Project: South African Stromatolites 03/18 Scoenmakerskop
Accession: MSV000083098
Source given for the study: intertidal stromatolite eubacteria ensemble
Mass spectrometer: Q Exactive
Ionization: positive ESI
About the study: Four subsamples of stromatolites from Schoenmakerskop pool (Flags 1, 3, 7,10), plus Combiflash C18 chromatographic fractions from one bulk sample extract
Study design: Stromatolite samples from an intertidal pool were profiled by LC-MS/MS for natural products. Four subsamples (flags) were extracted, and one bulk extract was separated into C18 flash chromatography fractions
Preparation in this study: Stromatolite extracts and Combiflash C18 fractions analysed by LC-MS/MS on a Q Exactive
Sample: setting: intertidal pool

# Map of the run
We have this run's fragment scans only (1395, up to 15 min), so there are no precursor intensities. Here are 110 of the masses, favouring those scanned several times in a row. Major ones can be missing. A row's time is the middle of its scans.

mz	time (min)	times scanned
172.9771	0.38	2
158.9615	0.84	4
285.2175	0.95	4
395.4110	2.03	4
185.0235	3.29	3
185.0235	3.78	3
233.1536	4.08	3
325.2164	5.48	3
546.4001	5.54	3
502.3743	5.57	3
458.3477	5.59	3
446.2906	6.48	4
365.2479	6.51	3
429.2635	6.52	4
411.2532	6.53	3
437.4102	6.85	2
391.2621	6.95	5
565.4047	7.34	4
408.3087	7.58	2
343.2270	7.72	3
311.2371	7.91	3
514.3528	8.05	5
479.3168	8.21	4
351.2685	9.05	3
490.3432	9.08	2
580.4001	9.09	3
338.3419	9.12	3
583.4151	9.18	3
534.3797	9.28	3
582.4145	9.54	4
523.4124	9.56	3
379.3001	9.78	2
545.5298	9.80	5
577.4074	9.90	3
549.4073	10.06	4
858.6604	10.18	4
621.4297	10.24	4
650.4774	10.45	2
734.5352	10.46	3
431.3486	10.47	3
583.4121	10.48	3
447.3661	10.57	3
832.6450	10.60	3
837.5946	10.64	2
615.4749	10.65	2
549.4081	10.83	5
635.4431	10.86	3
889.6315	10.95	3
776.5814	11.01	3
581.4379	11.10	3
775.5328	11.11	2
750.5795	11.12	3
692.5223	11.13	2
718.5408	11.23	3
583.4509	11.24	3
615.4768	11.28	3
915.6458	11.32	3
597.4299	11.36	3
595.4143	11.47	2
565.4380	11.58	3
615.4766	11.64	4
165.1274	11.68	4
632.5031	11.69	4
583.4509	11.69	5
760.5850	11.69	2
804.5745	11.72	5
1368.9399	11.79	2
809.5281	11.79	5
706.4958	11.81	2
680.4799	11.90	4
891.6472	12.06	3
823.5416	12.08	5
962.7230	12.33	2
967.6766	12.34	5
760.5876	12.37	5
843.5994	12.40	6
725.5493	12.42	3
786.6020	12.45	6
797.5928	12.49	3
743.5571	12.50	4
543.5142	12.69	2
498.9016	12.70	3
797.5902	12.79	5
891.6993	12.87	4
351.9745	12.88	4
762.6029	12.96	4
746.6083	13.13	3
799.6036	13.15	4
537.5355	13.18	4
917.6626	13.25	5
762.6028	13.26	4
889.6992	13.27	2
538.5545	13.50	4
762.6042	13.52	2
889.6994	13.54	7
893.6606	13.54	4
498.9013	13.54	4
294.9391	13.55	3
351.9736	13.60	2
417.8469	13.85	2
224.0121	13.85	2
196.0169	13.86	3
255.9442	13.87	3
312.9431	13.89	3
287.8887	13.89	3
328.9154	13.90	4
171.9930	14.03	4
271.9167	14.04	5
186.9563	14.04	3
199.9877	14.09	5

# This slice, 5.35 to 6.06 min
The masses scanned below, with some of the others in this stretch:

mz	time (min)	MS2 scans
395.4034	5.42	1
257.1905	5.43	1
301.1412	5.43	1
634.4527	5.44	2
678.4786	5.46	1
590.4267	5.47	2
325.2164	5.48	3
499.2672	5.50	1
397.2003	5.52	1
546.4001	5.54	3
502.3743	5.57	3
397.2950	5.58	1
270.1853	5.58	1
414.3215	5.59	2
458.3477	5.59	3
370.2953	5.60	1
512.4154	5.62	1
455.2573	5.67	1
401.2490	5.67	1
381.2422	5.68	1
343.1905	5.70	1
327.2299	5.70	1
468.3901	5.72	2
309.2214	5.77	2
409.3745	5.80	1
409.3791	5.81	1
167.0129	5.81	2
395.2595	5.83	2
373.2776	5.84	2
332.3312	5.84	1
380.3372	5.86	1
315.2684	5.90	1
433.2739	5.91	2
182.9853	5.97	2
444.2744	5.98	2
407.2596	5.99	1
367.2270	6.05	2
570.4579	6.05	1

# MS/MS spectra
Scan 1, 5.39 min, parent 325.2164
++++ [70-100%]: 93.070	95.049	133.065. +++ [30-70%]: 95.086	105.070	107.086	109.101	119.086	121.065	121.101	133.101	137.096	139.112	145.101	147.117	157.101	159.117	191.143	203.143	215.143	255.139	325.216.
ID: Composition C22H29O2+; not identified further. Estimated probability 1.00.
Peaks:
  325.216 = C22H29O2+ (precursor)
  255.139 = C17H19O2+ (C5H10 lost)
  215.143 = C15H19O+
  203.143 = C14H19O+
  191.143 = C13H19O+
  159.117 = C12H15+
  157.101 = C12H13+
  147.117 = C11H15+
  145.101 = C11H13+
  139.112 = C9H15O+
  137.096 = C9H13O+
  133.065 = C9H9O+
  121.065 = C8H9O+
  119.086 = C9H11+
  109.101 = C8H13+
  107.086 = C8H11+
  105.070 = C8H9+
  95.086 = C7H11+
  95.049 = C6H7O+
  93.070 = C7H9+

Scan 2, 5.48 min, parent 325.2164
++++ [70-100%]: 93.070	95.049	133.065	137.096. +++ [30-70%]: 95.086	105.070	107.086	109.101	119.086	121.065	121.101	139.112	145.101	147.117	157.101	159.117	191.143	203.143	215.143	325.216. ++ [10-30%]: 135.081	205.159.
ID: Composition C22H29O2+; not identified further. Estimated probability 1.00.
Peaks:
  325.216 = C22H29O2+ (precursor)
  215.143 = C15H19O+
  205.159 = C14H21O+
  203.143 = C14H19O+
  191.143 = C13H19O+
  159.117 = C12H15+
  157.101 = C12H13+
  147.117 = C11H15+
  145.101 = C11H13+
  139.112 = C9H15O+
  137.096 = C9H13O+
  135.081 = C9H11O+
  133.065 = C9H9O+
  121.065 = C8H9O+
  119.086 = C9H11+
  109.101 = C8H13+
  107.086 = C8H11+
  105.070 = C8H9+
  95.086 = C7H11+
  95.049 = C6H7O+
  93.070 = C7H9+

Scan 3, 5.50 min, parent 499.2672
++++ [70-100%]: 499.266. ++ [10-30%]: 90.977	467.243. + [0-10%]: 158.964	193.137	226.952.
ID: Best ion formula, uncertain: C27H40NaO7+.

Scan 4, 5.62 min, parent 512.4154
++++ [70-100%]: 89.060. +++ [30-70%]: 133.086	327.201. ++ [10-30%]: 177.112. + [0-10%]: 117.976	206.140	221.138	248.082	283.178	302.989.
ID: Ion C26H58NO8+, likely [M+NH4]+ of C26H54O8; structure open. Estimated probability 0.96. Class: Organooxygen compounds.
Peaks:
  327.201 = C14H31O8+
  177.112 = C8H17O4+
  89.060 = C4H9O2+

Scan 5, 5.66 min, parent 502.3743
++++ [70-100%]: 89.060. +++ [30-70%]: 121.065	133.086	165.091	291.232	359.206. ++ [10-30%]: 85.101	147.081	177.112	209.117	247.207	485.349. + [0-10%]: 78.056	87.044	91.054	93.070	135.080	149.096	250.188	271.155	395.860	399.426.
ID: Composition C27H52NO7+; not identified further. Estimated probability 1.00. Class: Benzene and substituted derivatives.
Peaks:
  485.349 = C27H49O7+ (NH3 lost)
  359.206 = C18H31O7+
  271.155 = C14H23O5+
  209.117 = C12H17O3+
  165.091 = C10H13O2+
  149.096 = C10H13O+
  147.081 = C10H11O+
  135.080 = C9H11O+
  121.065 = C8H9O+
  93.070 = C7H9+
  91.054 = C7H7+
  87.044 = C4H7O2+
  85.101 = C6H13+

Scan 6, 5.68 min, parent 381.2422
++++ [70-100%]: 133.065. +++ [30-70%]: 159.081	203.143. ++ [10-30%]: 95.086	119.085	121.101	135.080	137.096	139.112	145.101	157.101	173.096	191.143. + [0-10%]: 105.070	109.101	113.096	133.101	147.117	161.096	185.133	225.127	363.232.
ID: Composition C25H33O3+; not identified further. Estimated probability 0.99. Class: Prenol lipids.
Peaks:
  363.232 = C25H31O2+ (H2O lost)
  225.127 = C16H17O+
  203.143 = C14H19O+
  191.143 = C13H19O+
  185.133 = C14H17+
  173.096 = C12H13O+
  161.096 = C11H13O+
  159.081 = C11H11O+
  157.101 = C12H13+
  147.117 = C11H15+
  145.101 = C11H13+
  139.112 = C9H15O+
  137.096 = C9H13O+
  135.080 = C9H11O+
  133.065 = C9H9O+
  119.085 = C9H11+
  113.096 = C7H13O+
  109.101 = C8H13+
  105.070 = C8H9+
  95.086 = C7H11+

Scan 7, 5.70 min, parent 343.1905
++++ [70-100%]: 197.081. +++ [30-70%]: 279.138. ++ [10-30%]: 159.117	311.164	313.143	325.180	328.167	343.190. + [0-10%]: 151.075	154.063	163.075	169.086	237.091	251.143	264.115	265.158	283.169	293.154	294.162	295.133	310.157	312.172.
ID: Composition C21H27O4+; not identified further. Estimated probability 0.99.
Peaks:
  343.190 = C21H27O4+ (precursor)
  328.167 = C20H24O4+•
  325.180 = C21H25O3+ (H2O lost)
  313.143 = C19H21O4+ (C2H6 lost)
  311.164 = C20H23O3+ (CH4O lost)
  295.133 = C19H19O3+
  293.154 = C20H21O2+
  283.169 = C19H23O2+ (C2H4O2 lost)
  279.138 = C19H19O2+
  264.115 = C18H16O2+•
  251.143 = C18H19O+ (C3H8O3 lost)
  197.081 = C10H13O4+
  169.086 = C9H13O3+
  163.075 = C10H11O2+
  159.117 = C12H15+
  151.075 = C9H11O2+

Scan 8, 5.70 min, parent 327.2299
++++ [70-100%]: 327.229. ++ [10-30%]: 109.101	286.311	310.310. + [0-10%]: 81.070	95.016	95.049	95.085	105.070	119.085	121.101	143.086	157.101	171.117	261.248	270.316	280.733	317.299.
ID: Small ions: 157.101 C12H13+, 119.085 C9H11+, 109.101 C8H13+, 105.070 C8H9+, 95.085 C7H11+, 95.049 C6H7O+, 81.070 C6H9+.

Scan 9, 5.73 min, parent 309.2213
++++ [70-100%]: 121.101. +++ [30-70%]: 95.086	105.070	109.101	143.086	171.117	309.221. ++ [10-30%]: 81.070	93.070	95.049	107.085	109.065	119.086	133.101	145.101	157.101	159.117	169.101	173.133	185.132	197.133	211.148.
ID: Best ion formula, uncertain: C22H29O+. Another ion of the same compound would help confirm this. Estimated probability 0.65.
Peaks:
  309.221 = C22H29O+ (precursor)
  211.148 = C16H19+ (C6H10O lost)
  197.133 = C15H17+
  185.132 = C14H17+
  173.133 = C13H17+
  171.117 = C13H15+
  169.101 = C13H13+
  159.117 = C12H15+
  157.101 = C12H13+
  145.101 = C11H13+
  143.086 = C11H11+
  119.086 = C9H11+
  109.101 = C8H13+
  109.065 = C7H9O+
  107.085 = C8H11+
  105.070 = C8H9+
  95.086 = C7H11+
  95.049 = C6H7O+
  93.070 = C7H9+
  81.070 = C6H9+

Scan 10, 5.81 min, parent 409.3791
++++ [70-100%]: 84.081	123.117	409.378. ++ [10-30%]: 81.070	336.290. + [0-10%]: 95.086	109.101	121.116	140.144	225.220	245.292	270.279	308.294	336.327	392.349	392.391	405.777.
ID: Precursor ion composition C25H49N2O2+; no structure assigned.
Peaks:
  409.378 = C25H49N2O2+ (precursor)
  336.327 = C22H42NO+ (C3H7NO lost)
  336.290 = C21H38NO2+ (C4H11N lost)
  140.144 = C9H18N+
  123.117 = C9H15+
  84.081 = C5H10N+
  81.070 = C6H9+

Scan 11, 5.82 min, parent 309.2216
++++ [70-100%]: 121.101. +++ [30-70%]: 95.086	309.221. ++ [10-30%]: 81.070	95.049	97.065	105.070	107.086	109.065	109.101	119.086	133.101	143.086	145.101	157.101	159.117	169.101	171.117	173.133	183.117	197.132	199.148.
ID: The ion is best explained as C22H29O+.
Peaks:
  309.221 = C22H29O+ (precursor)
  199.148 = C15H19+
  197.132 = C15H17+
  183.117 = C14H15+
  173.133 = C13H17+
  171.117 = C13H15+
  169.101 = C13H13+
  159.117 = C12H15+
  157.101 = C12H13+
  145.101 = C11H13+
  143.086 = C11H11+
  119.086 = C9H11+
  109.101 = C8H13+
  109.065 = C7H9O+
  107.086 = C8H11+
  105.070 = C8H9+
  97.065 = C6H9O+
  95.086 = C7H11+
  95.049 = C6H7O+
  81.070 = C6H9+

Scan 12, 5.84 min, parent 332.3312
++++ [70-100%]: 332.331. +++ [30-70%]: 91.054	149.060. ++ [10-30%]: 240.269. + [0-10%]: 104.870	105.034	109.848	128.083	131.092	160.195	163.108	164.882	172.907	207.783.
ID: Composition C23H42N+; not identified further. Estimated probability 1.00. Class: Benzene and substituted derivatives.
Peaks:
  332.331 = C23H42N+ (precursor)
  240.269 = C16H34N+ (C7H8 lost)
  91.054 = C7H7+

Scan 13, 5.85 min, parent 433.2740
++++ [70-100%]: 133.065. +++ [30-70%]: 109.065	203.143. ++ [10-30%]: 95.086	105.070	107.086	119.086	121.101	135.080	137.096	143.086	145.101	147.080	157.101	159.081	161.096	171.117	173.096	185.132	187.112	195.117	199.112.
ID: Composition C29H37O3+; not identified further. Estimated probability 0.96.
Peaks:
  203.143 = C14H19O+
  199.112 = C14H15O+
  195.117 = C15H15+
  187.112 = C13H15O+
  185.132 = C14H17+
  173.096 = C12H13O+
  171.117 = C13H15+
  161.096 = C11H13O+
  159.081 = C11H11O+
  157.101 = C12H13+
  147.080 = C10H11O+
  145.101 = C11H13+
  143.086 = C11H11+
  137.096 = C9H13O+
  135.080 = C9H11O+
  133.065 = C9H9O+
  119.086 = C9H11+
  109.065 = C7H9O+
  107.086 = C8H11+
  105.070 = C8H9+
  95.086 = C7H11+

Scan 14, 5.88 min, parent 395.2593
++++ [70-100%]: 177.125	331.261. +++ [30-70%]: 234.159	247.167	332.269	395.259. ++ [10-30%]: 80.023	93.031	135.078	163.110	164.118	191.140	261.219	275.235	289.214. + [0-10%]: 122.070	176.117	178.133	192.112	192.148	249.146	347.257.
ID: Best ion formula, uncertain: C26H35O3+. This scan alone may not settle the call. Some main peaks are unassigned, so the spectrum may be mixed.

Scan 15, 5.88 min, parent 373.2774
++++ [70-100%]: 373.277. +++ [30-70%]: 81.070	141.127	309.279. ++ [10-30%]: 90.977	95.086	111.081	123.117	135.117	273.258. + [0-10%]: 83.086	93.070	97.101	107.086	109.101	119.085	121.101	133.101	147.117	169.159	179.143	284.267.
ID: Small ions: 169.159 C11H21O+, 147.117 C11H15+, 141.127 C9H17O+, 135.117 C10H15+, 123.117 C9H15+, 119.085 C9H11+, 111.081 C7H11O+, 109.101 C8H13+, 107.086 C8H11+, 97.101 C7H13+, 95.086 C7H11+, 93.070 C7H9+, 83.086 C6H11+, 81.070 C6H9+. Ranked ion formulas (unconfirmed): C21H41O3S+ 0.49.

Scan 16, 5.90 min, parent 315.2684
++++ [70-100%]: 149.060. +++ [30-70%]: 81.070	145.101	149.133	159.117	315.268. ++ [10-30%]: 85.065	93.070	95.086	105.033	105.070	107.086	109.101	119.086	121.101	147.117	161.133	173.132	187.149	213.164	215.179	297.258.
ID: Composition C22H35O+; not identified further. Estimated probability 1.00. Class: Steroids and steroid derivatives.
Ranked candidates for C22H34O [M+H]+:
  CC(=O)C1CCC2C3CC=C4CC(C)CCC4(C)C3CCC12C, p=16%
  none of these, p=84%
Peaks:
  315.268 = C22H35O+ (precursor)
  297.258 = C22H33+ (H2O lost)
  215.179 = C16H23+
  213.164 = C16H21+
  187.149 = C14H19+
  173.132 = C13H17+
  161.133 = C12H17+
  159.117 = C12H15+
  149.133 = C11H17+
  147.117 = C11H15+
  145.101 = C11H13+
  119.086 = C9H11+
  109.101 = C8H13+
  107.086 = C8H11+
  105.070 = C8H9+
  105.033 = C7H5O+
  95.086 = C7H11+
  93.070 = C7H9+
  85.065 = C5H9O+
  81.070 = C6H9+

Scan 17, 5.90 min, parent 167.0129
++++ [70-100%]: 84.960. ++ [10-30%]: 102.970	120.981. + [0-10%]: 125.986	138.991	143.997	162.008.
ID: Reads as inorganic or metal-containing ion. Estimated probability 0.80.

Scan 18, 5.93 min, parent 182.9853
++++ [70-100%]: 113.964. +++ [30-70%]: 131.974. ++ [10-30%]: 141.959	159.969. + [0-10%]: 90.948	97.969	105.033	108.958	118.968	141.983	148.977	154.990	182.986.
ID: Reads as inorganic or metal-containing ion. Estimated probability 0.80.

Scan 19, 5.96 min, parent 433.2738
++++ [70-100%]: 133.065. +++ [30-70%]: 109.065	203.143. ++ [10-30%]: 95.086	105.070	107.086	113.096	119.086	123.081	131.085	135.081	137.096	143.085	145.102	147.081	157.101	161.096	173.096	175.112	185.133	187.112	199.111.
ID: Ion C29H37O3+, likely [M+H]+ of C29H36O3; structure open. Estimated probability 0.77.
Peaks:
  203.143 = C14H19O+
  199.111 = C14H15O+
  187.112 = C13H15O+
  185.133 = C14H17+
  175.112 = C12H15O+
  173.096 = C12H13O+
  161.096 = C11H13O+
  157.101 = C12H13+
  147.081 = C10H11O+
  145.102 = C11H13+
  143.085 = C11H11+
  137.096 = C9H13O+
  135.081 = C9H11O+
  133.065 = C9H9O+
  131.085 = C10H11+
  123.081 = C8H11O+
  119.086 = C9H11+
  113.096 = C7H13O+
  109.065 = C7H9O+
  107.086 = C8H11+
  105.070 = C8H9+
  95.086 = C7H11+

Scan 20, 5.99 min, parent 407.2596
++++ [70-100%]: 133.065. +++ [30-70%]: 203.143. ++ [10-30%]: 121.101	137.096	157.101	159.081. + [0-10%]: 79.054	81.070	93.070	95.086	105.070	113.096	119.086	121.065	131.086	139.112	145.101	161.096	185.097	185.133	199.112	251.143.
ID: Ion C27H35O3+, likely [M+H]+ of C27H34O3; structure open. Estimated probability 0.75.
Ranked candidates for C27H34O3 [M+H]+:
  CC(C=CC=C(C)C=CC1=C(C)C(=O)CCC1(C)C)=CC=CC=C(C)C=CC(=O)O (in silico), p=11%
  none of these, p=89%
Peaks:
  251.143 = C18H19O+
  203.143 = C14H19O+
  199.112 = C14H15O+
  185.133 = C14H17+
  185.097 = C13H13O+
  161.096 = C11H13O+
  159.081 = C11H11O+
  157.101 = C12H13+
  145.101 = C11H13+
  139.112 = C9H15O+
  137.096 = C9H13O+
  133.065 = C9H9O+
  131.086 = C10H11+
  121.065 = C8H9O+
  119.086 = C9H11+
  113.096 = C7H13O+
  105.070 = C8H9+
  95.086 = C7H11+
  93.070 = C7H9+
  81.070 = C6H9+
  79.054 = C6H7+

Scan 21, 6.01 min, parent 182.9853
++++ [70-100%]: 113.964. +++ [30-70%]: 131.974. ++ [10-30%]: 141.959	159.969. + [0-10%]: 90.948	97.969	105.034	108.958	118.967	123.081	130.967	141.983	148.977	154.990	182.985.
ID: Reads as inorganic or metal-containing ion. Estimated probability 0.80.

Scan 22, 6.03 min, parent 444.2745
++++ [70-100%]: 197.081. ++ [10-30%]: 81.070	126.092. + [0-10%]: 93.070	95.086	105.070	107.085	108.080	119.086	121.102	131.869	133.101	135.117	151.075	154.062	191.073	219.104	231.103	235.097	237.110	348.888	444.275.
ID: Best ion formula, uncertain: C26H38NO5+. This scan alone may not settle the call. Estimated probability 0.69.
Peaks:
  444.275 = C26H38NO5+ (precursor)
  235.097 = C13H15O4+
  197.081 = C10H13O4+
  151.075 = C9H11O2+
  135.117 = C10H15+
  126.092 = C7H12NO+
  119.086 = C9H11+
  108.080 = C7H10N+
  107.085 = C8H11+
  105.070 = C8H9+
  95.086 = C7H11+
  93.070 = C7H9+
  81.070 = C6H9+

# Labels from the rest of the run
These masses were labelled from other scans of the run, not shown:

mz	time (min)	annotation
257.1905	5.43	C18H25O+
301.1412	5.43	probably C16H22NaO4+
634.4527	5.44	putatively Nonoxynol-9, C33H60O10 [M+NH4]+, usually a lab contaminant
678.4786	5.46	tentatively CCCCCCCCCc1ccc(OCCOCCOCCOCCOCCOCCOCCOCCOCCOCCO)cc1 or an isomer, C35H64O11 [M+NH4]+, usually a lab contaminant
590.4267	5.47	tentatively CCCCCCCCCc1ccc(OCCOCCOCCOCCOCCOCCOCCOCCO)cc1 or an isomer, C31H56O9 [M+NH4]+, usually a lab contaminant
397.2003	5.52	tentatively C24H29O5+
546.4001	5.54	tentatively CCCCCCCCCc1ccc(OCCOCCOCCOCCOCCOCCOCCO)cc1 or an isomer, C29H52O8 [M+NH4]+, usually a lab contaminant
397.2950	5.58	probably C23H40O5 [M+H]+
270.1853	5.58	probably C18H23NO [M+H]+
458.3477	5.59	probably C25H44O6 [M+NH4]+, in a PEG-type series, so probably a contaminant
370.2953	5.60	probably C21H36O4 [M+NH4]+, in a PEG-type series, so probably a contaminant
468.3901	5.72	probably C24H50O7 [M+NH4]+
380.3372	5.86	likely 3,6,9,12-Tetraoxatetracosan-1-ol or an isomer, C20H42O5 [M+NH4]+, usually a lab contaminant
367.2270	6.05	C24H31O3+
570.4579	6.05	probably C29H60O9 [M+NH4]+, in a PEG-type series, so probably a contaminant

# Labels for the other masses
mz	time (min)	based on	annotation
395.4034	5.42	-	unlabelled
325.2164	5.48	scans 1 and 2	C22H29O2+
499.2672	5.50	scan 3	tentatively C27H40NaO7+
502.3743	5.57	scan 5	C27H52NO7+, in a PEG-type series, so probably a contaminant
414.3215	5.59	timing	probably [M+NH4]+ of the molecule that gives 397.2950 (C23H40O5)
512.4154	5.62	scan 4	probably C26H54O8 [M+NH4]+
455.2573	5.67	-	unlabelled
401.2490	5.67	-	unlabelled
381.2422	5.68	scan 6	C25H33O3+
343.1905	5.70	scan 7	C21H27O4+
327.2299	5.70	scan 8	unlabelled
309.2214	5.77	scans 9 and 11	tentatively C22H29O+
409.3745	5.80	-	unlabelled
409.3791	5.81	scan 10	C25H49N2O2+
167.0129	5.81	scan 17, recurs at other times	probably an inorganic or metal-containing ion (perhaps background, or a peak's tail)
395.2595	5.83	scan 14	tentatively C26H35O3+ (the spectrum may be mixed)
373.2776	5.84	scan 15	unlabelled
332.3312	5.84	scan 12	C23H42N+
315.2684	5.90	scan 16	C22H35O+
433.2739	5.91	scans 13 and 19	probably C29H36O3 [M+H]+
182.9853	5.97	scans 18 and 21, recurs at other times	probably an inorganic or metal-containing ion (perhaps background, or a peak's tail)
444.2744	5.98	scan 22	tentatively C26H38NO5+
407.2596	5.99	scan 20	probably C27H34O3 [M+H]+

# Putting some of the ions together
- At 5.58 min, 2 masses probably come from one molecule, C23H40O5: 397.2950 [M+H]+ and 414.3215 [M+NH4]+.